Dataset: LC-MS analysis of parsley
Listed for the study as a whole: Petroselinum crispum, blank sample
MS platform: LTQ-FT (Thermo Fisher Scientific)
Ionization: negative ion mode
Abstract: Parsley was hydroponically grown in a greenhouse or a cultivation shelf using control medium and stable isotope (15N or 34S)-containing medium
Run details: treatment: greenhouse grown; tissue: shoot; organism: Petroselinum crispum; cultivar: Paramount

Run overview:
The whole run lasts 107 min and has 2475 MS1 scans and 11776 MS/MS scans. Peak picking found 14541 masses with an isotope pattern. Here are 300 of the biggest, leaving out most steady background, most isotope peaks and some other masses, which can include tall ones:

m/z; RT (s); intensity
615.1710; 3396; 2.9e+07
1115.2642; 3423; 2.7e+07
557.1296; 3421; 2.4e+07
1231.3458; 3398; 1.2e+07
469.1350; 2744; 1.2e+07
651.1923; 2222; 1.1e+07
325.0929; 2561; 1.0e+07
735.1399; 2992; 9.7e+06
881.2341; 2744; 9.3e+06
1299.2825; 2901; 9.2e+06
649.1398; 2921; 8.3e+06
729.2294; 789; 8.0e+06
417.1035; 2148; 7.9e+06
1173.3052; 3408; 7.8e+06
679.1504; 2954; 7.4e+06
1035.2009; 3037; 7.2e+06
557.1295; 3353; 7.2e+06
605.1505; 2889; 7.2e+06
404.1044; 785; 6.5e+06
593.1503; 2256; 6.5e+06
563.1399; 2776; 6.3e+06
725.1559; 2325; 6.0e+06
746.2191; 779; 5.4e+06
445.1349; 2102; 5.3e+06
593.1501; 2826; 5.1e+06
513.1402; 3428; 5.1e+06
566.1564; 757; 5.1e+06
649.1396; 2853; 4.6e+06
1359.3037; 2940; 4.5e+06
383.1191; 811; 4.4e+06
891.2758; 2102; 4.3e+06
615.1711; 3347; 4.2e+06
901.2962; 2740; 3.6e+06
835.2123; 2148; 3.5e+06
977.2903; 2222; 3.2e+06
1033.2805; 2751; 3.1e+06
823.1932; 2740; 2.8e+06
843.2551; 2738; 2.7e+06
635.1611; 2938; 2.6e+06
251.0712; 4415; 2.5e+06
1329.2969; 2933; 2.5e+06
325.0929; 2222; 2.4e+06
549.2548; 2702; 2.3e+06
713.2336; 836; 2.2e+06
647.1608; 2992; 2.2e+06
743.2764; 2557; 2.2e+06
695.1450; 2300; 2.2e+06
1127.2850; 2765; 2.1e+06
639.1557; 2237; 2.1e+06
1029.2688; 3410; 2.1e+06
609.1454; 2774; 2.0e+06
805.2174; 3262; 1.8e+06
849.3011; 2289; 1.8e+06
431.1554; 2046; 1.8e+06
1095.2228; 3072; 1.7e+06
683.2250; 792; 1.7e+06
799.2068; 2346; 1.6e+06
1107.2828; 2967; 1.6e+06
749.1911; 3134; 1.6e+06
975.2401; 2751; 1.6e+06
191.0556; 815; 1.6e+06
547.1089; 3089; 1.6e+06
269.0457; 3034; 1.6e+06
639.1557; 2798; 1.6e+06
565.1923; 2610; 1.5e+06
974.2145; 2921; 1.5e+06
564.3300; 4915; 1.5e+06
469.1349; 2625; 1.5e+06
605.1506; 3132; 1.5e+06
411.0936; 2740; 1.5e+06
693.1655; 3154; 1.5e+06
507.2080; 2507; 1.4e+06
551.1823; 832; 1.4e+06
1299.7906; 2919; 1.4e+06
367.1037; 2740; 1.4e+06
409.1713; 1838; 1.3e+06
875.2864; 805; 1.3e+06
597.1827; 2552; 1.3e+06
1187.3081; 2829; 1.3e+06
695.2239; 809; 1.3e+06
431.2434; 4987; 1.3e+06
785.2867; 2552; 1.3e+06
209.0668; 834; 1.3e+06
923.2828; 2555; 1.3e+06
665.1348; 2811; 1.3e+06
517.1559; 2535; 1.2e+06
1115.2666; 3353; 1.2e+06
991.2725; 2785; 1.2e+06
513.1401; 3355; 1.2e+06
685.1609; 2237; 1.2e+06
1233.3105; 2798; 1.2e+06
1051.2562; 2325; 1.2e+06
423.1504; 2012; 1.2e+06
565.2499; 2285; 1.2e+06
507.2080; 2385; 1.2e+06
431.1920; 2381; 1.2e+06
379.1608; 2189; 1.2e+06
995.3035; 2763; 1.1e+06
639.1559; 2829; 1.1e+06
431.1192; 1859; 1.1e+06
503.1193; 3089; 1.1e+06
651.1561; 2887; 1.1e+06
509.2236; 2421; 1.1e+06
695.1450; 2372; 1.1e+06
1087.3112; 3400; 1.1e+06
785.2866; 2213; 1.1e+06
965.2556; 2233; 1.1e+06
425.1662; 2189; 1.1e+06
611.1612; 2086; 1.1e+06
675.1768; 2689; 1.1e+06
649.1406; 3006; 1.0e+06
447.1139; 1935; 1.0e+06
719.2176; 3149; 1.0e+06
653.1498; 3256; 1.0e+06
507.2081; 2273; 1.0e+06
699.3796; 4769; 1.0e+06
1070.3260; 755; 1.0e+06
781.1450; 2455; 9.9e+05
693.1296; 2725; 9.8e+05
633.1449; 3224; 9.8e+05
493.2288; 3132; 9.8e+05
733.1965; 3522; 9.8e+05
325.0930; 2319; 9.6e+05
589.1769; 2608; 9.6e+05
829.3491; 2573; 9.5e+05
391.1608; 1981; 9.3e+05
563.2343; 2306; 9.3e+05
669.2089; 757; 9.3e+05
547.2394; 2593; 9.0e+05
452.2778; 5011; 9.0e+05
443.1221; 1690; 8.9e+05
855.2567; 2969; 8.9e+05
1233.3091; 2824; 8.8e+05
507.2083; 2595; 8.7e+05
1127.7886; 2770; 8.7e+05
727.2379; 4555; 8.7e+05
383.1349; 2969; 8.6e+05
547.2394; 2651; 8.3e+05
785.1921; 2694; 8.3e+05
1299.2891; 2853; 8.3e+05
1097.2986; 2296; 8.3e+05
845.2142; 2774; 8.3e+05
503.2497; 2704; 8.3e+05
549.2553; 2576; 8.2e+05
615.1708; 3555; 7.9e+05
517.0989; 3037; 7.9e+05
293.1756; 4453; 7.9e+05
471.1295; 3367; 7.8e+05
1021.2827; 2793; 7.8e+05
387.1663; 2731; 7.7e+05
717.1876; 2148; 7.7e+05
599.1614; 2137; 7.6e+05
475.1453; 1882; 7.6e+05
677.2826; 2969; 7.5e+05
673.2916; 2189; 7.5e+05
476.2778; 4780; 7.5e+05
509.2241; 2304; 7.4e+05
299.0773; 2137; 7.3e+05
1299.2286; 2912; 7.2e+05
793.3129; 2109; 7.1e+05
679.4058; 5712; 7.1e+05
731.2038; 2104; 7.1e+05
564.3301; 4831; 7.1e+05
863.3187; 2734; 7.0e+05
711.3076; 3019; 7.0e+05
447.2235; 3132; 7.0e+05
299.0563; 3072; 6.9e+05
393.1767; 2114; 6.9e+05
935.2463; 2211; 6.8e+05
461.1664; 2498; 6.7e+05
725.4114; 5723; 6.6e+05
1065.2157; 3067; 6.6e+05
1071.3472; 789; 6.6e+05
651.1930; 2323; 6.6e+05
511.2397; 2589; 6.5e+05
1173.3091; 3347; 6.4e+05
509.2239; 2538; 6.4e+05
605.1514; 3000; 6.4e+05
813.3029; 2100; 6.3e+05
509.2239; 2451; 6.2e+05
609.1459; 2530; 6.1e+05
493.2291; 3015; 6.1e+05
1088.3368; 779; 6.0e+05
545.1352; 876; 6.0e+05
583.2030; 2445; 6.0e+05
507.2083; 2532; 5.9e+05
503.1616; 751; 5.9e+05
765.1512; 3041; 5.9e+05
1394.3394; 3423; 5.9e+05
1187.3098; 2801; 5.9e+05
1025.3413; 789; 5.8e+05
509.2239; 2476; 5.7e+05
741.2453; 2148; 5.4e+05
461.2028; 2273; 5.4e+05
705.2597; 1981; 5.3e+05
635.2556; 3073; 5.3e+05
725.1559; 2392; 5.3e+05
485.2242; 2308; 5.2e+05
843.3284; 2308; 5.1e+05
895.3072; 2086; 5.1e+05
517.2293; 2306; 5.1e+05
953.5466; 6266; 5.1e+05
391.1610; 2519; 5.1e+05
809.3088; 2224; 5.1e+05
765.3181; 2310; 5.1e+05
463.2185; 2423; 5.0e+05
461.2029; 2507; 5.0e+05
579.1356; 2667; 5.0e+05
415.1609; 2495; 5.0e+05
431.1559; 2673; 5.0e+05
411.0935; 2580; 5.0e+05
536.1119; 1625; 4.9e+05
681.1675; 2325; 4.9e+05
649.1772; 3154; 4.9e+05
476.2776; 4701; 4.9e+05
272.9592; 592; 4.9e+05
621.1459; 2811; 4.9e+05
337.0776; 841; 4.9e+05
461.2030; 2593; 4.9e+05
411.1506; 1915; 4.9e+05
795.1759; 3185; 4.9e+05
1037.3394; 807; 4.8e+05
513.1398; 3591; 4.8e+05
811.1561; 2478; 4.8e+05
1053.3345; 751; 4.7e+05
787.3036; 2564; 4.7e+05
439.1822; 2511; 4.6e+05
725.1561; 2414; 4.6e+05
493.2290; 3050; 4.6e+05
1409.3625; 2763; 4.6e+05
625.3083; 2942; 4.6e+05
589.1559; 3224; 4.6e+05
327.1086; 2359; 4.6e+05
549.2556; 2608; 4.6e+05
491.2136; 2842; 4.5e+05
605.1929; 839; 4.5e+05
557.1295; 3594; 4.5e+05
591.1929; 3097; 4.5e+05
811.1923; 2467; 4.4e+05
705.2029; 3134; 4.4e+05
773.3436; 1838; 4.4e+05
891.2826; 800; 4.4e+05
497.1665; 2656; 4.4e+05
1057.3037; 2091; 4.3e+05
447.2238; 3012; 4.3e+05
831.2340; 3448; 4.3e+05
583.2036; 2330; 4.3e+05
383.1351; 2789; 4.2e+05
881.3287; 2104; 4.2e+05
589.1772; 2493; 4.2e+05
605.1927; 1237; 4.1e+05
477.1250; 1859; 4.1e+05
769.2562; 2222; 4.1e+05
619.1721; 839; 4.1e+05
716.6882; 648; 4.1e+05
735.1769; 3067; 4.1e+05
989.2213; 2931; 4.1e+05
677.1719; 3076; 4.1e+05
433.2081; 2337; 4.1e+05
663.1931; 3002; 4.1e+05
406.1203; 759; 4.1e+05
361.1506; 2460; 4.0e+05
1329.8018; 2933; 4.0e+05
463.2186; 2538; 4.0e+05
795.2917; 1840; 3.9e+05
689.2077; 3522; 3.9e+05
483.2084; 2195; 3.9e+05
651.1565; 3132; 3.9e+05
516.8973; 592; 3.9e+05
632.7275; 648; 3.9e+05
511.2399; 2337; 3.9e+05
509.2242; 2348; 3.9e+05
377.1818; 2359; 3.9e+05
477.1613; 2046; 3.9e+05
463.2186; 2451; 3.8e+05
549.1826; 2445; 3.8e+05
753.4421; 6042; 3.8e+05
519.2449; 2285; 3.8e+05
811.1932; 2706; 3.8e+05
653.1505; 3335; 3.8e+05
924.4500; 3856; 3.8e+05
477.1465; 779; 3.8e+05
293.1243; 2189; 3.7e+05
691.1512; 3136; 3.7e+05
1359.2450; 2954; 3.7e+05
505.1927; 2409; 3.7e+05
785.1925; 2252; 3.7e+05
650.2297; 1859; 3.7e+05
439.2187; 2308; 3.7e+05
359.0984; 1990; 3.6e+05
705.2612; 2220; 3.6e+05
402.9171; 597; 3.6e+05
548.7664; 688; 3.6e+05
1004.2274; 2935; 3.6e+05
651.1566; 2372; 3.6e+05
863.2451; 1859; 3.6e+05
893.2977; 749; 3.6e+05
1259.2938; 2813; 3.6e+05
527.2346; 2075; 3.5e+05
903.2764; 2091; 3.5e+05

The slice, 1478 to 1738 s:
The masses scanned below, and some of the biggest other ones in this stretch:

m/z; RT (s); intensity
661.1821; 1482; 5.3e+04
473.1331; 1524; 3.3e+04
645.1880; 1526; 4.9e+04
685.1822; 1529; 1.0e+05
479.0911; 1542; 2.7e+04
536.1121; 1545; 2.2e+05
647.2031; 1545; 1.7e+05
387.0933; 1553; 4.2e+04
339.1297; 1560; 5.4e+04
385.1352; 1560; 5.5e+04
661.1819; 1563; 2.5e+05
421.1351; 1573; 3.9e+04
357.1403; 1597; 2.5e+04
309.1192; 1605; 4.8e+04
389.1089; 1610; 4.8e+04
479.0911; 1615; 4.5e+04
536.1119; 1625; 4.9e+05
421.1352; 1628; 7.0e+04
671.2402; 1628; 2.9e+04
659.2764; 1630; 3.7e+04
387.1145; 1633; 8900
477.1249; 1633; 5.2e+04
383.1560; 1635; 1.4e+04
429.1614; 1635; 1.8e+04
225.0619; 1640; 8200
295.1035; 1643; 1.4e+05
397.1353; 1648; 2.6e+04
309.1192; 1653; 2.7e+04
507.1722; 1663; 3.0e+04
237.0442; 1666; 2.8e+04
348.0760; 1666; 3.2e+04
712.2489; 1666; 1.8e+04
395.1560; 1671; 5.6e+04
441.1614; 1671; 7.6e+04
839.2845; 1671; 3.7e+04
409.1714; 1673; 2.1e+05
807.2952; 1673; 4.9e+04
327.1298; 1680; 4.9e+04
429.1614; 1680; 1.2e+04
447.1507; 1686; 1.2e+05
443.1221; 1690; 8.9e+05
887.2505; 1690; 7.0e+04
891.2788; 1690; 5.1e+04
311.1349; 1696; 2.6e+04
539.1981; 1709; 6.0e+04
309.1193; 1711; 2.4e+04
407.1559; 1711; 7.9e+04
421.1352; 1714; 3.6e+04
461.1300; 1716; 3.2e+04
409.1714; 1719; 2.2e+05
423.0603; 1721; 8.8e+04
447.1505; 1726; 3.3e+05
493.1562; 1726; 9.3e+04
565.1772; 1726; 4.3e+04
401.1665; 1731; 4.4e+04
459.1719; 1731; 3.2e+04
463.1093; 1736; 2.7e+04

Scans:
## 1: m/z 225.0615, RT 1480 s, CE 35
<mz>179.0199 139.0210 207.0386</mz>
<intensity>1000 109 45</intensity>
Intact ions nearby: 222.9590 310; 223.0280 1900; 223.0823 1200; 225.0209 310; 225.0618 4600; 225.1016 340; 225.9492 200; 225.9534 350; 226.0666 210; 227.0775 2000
Best ion formula, uncertain: C7H13O8-. This scan alone may not settle the call.
Peak assignments:
- m/z 179.0199 C5H7O7- (C2H6O lost)

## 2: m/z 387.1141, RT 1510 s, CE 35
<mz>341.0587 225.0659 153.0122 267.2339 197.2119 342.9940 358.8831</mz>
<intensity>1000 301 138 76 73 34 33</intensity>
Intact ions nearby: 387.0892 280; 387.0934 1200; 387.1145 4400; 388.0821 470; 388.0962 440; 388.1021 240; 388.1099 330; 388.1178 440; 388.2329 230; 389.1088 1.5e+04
Best ion formula, uncertain: C13H23O13-. This scan alone may not settle the call. Some main peaks are unassigned, so the spectrum may be mixed.

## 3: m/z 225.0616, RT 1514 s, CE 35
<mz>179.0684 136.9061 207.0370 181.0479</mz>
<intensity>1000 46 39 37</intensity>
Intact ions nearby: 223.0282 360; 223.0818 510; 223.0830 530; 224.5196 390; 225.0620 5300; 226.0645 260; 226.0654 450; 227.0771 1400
Best ion formula, uncertain: C7H13O8-. This scan alone may not settle the call. Some main peaks are unassigned, so the spectrum may be mixed.

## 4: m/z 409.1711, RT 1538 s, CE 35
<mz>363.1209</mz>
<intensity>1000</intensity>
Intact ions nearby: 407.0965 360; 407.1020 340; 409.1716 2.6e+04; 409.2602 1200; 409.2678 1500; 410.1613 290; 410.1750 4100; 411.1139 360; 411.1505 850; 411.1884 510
Best ion formula, uncertain: C17H29O11-. This scan alone may not settle the call. Some main peaks are unassigned, so the spectrum may be mixed.

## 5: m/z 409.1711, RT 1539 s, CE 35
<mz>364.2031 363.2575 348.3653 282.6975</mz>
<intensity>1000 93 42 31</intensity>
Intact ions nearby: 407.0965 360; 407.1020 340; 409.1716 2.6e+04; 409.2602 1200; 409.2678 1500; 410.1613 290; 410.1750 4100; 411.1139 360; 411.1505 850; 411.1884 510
Best ion formula, uncertain: C17H29O11-. This scan alone may not settle the call. Some main peaks are unassigned, so the spectrum may be mixed.

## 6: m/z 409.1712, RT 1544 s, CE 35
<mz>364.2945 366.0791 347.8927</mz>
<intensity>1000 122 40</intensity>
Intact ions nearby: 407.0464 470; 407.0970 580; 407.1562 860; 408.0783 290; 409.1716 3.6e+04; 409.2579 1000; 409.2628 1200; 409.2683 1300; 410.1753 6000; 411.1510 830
Best ion formula, uncertain: C17H29O11-. This scan alone may not settle the call. Some main peaks are unassigned, so the spectrum may be mixed.

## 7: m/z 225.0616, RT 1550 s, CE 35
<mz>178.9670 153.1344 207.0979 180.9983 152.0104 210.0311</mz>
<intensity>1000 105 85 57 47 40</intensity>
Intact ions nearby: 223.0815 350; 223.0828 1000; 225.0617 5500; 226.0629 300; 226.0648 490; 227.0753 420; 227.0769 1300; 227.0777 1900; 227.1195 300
Best ion formula, uncertain: C7H13O8-. Some main peaks are unassigned, so the spectrum may be mixed.

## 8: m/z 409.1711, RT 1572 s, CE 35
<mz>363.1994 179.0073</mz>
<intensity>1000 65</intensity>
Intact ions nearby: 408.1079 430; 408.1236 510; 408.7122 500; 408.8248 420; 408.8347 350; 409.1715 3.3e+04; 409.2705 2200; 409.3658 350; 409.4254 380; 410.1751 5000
Composition C17H29O11-; not identified further. This scan alone may not settle the call. Some main peaks are unassigned, so the spectrum may be mixed.

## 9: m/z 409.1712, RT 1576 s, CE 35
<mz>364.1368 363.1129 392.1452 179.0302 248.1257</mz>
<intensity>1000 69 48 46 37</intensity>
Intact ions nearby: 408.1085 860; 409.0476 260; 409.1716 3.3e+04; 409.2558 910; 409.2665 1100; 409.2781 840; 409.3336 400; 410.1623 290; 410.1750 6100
Composition C17H29O11-; not identified further. This scan alone may not settle the call.
Peak assignments:
- m/z 364.1368 C15H24O10-•

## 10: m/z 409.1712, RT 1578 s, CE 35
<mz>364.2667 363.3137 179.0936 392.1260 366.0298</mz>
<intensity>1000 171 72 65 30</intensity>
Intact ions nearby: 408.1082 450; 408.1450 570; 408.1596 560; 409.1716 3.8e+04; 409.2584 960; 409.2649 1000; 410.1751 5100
Composition C17H29O11-; not identified further. This scan alone may not settle the call. Some main peaks are unassigned, so the spectrum may be mixed.

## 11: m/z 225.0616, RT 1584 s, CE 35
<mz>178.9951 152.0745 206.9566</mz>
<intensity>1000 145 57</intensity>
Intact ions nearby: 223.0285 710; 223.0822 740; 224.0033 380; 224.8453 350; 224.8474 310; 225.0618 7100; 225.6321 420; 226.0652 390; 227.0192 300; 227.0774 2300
Best ion formula, uncertain: C7H13O8-. This scan alone may not settle the call. Some main peaks are unassigned, so the spectrum may be mixed.

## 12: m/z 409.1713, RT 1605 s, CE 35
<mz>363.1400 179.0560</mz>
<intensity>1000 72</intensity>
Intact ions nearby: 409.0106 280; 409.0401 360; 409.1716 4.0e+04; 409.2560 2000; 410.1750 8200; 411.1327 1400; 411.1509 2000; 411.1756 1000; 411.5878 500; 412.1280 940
Best ion formula, uncertain: C17H29O11-. This scan alone may not settle the call. Some main peaks are unassigned, so the spectrum may be mixed.

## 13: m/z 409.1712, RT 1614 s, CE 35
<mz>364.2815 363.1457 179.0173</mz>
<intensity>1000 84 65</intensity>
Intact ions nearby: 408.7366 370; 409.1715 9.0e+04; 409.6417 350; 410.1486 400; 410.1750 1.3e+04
Best ion formula, uncertain: C17H29O11-. This scan alone may not settle the call. Some main peaks are unassigned, so the spectrum may be mixed.

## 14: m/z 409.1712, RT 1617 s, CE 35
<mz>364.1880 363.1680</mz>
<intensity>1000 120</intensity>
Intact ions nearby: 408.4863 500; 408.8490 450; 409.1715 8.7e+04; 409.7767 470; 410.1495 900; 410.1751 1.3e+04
Best ion formula, uncertain: C17H29O11-. This scan alone may not settle the call. Some main peaks are unassigned, so the spectrum may be mixed.

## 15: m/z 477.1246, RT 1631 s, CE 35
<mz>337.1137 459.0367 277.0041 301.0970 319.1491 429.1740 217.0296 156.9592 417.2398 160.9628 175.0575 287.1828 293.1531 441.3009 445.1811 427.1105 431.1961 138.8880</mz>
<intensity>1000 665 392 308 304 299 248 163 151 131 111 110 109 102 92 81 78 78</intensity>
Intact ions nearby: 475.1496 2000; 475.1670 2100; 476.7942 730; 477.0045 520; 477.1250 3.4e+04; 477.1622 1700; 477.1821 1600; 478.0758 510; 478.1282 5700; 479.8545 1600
Best ion formula, uncertain: C19H25O14-. Some main peaks are unassigned, so the spectrum may be mixed.

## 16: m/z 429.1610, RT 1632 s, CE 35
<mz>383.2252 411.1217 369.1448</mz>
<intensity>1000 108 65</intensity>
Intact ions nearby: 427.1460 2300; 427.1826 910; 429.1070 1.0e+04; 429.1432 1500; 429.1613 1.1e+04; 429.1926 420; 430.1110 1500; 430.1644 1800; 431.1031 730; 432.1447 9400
Best ion formula, uncertain: C16H29O13-. Another ion of the same compound would help confirm this. Some main peaks are unassigned, so the spectrum may be mixed. The spectrum may be mixed.

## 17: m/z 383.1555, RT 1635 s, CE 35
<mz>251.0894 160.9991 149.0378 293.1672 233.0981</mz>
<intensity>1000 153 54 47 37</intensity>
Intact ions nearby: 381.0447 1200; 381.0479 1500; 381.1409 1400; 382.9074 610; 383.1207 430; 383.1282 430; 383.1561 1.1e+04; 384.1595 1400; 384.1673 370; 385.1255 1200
Best ion formula, uncertain: C15H27O11-. This scan alone may not settle the call. Some main peaks are unassigned, so the spectrum may be mixed.

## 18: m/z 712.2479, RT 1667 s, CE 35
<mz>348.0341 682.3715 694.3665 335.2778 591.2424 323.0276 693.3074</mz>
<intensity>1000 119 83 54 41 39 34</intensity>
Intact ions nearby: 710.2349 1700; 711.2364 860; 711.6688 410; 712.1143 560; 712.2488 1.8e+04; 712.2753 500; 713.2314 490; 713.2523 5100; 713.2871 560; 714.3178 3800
[M+HCOO]- of C33H41N5O6S2; best candidate, uncertain: Kynostatin-272, CSCC(NC(=O)COc1cccc2cnccc12)C(=O)NC(Cc1ccccc1)C(O)C(=O)N1CSCC1C(=O)NC(C)(C)C.
Structure candidates for C33H41N5O6S2 [M+HCOO]-, most likely first:
- Kynostatin-272, CSCC(NC(=O)COc1cccc2cnccc12)C(=O)NC(Cc1ccccc1)C(O)C(=O)N1CSCC1C(=O)NC(C)(C)C: 0.69
- other: 0.31

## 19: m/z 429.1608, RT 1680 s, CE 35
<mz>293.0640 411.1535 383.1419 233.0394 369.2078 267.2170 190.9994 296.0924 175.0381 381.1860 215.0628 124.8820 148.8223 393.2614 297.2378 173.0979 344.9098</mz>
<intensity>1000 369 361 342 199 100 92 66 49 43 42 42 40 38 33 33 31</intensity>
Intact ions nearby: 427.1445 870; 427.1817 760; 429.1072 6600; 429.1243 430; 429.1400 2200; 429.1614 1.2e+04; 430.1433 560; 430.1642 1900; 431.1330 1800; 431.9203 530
No confident formula. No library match.

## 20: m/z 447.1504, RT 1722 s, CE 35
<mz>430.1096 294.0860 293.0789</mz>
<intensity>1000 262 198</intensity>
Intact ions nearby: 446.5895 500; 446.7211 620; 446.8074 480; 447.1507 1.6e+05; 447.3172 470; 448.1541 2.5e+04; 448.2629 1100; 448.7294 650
Best ion formula, uncertain: C19H27O12-. Another ion of the same compound would help confirm this.

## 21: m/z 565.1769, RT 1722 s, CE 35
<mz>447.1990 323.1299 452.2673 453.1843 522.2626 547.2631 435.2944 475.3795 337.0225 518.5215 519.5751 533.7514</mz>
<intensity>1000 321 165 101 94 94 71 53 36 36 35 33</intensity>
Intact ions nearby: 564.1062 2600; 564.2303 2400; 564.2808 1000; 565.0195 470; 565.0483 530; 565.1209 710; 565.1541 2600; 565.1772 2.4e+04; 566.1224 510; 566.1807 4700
Best ion formula, uncertain: C23H33O16-. This scan alone may not settle the call. Some main peaks are unassigned, so the spectrum may be mixed.

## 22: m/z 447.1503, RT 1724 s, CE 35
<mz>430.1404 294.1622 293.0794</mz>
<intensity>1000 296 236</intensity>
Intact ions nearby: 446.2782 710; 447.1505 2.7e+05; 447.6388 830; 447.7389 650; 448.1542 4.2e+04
Best ion formula, uncertain: C19H27O12-. Another ion of the same compound would help confirm this. Some main peaks are unassigned, so the spectrum may be mixed.

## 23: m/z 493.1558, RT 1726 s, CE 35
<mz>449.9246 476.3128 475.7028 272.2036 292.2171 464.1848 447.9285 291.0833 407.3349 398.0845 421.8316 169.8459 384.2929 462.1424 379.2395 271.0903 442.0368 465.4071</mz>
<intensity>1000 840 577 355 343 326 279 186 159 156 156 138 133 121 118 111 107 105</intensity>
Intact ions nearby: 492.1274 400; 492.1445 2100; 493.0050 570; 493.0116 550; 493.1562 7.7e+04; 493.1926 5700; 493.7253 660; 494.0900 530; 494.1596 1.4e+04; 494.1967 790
Best ion formula, uncertain: C20H29O14-. This scan alone may not settle the call. Some main peaks are unassigned, so the spectrum may be mixed.

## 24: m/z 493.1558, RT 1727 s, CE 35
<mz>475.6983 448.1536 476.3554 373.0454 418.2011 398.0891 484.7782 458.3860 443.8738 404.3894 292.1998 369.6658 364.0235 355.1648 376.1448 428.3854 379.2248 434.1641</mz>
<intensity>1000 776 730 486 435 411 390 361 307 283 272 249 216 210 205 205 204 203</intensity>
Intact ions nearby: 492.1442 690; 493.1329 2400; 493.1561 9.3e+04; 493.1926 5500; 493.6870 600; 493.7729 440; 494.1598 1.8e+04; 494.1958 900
Best ion formula, uncertain: C20H29O14-. This scan alone may not settle the call. Some main peaks are unassigned, so the spectrum may be mixed.

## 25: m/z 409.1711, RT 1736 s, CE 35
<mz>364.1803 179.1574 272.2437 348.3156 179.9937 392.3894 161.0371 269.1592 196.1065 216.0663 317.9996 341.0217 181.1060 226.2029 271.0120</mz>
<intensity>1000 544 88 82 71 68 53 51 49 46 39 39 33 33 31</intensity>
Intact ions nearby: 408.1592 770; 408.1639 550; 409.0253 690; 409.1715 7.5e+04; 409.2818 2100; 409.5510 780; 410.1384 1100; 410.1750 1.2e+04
Best ion formula, uncertain: C17H29O11-. This scan alone may not settle the call. Some main peaks are unassigned, so the spectrum may be mixed.

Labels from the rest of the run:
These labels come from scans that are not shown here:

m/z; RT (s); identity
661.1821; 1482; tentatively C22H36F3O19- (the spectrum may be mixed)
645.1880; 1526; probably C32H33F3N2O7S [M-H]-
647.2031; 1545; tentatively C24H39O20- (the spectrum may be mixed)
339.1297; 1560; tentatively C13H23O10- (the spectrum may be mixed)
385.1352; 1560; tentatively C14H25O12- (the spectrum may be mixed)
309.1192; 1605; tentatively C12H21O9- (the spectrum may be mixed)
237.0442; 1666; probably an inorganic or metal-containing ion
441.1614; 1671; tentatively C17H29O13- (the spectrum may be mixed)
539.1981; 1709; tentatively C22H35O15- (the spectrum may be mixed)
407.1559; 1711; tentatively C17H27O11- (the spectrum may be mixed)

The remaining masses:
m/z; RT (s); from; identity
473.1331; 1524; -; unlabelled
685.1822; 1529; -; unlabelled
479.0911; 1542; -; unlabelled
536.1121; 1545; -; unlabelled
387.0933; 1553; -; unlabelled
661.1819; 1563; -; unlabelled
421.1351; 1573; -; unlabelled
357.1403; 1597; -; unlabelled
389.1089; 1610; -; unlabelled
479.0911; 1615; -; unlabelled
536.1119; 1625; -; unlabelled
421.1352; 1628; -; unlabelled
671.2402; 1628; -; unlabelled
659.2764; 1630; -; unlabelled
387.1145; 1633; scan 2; tentatively C13H23O13- (the spectrum may be mixed)
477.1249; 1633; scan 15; tentatively C19H25O14- (the spectrum may be mixed)
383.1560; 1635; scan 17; tentatively C15H27O11- (the spectrum may be mixed)
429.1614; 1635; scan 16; tentatively C16H29O13- (the spectrum may be mixed)
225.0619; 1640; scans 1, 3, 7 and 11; tentatively C7H13O8-
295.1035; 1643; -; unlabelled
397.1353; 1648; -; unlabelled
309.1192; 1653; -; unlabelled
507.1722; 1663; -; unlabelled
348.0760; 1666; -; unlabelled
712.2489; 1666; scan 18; tentatively Kynostatin-272, C33H41N5O6S2 [M+HCOO]-
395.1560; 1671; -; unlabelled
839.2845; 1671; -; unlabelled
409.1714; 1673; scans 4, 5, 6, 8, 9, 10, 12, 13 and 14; tentatively C17H29O11- (the spectrum may be mixed)
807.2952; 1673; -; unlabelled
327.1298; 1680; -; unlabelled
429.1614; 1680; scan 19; unlabelled
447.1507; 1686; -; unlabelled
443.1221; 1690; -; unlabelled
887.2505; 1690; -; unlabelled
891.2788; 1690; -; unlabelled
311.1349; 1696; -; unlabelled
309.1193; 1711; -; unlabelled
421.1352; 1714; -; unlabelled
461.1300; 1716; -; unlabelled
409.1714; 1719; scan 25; tentatively C17H29O11- (the spectrum may be mixed)
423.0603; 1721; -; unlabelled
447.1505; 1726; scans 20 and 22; tentatively C19H27O12-
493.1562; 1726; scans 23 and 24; tentatively C20H29O14- (the spectrum may be mixed)
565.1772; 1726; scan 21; tentatively C23H33O16- (the spectrum may be mixed)
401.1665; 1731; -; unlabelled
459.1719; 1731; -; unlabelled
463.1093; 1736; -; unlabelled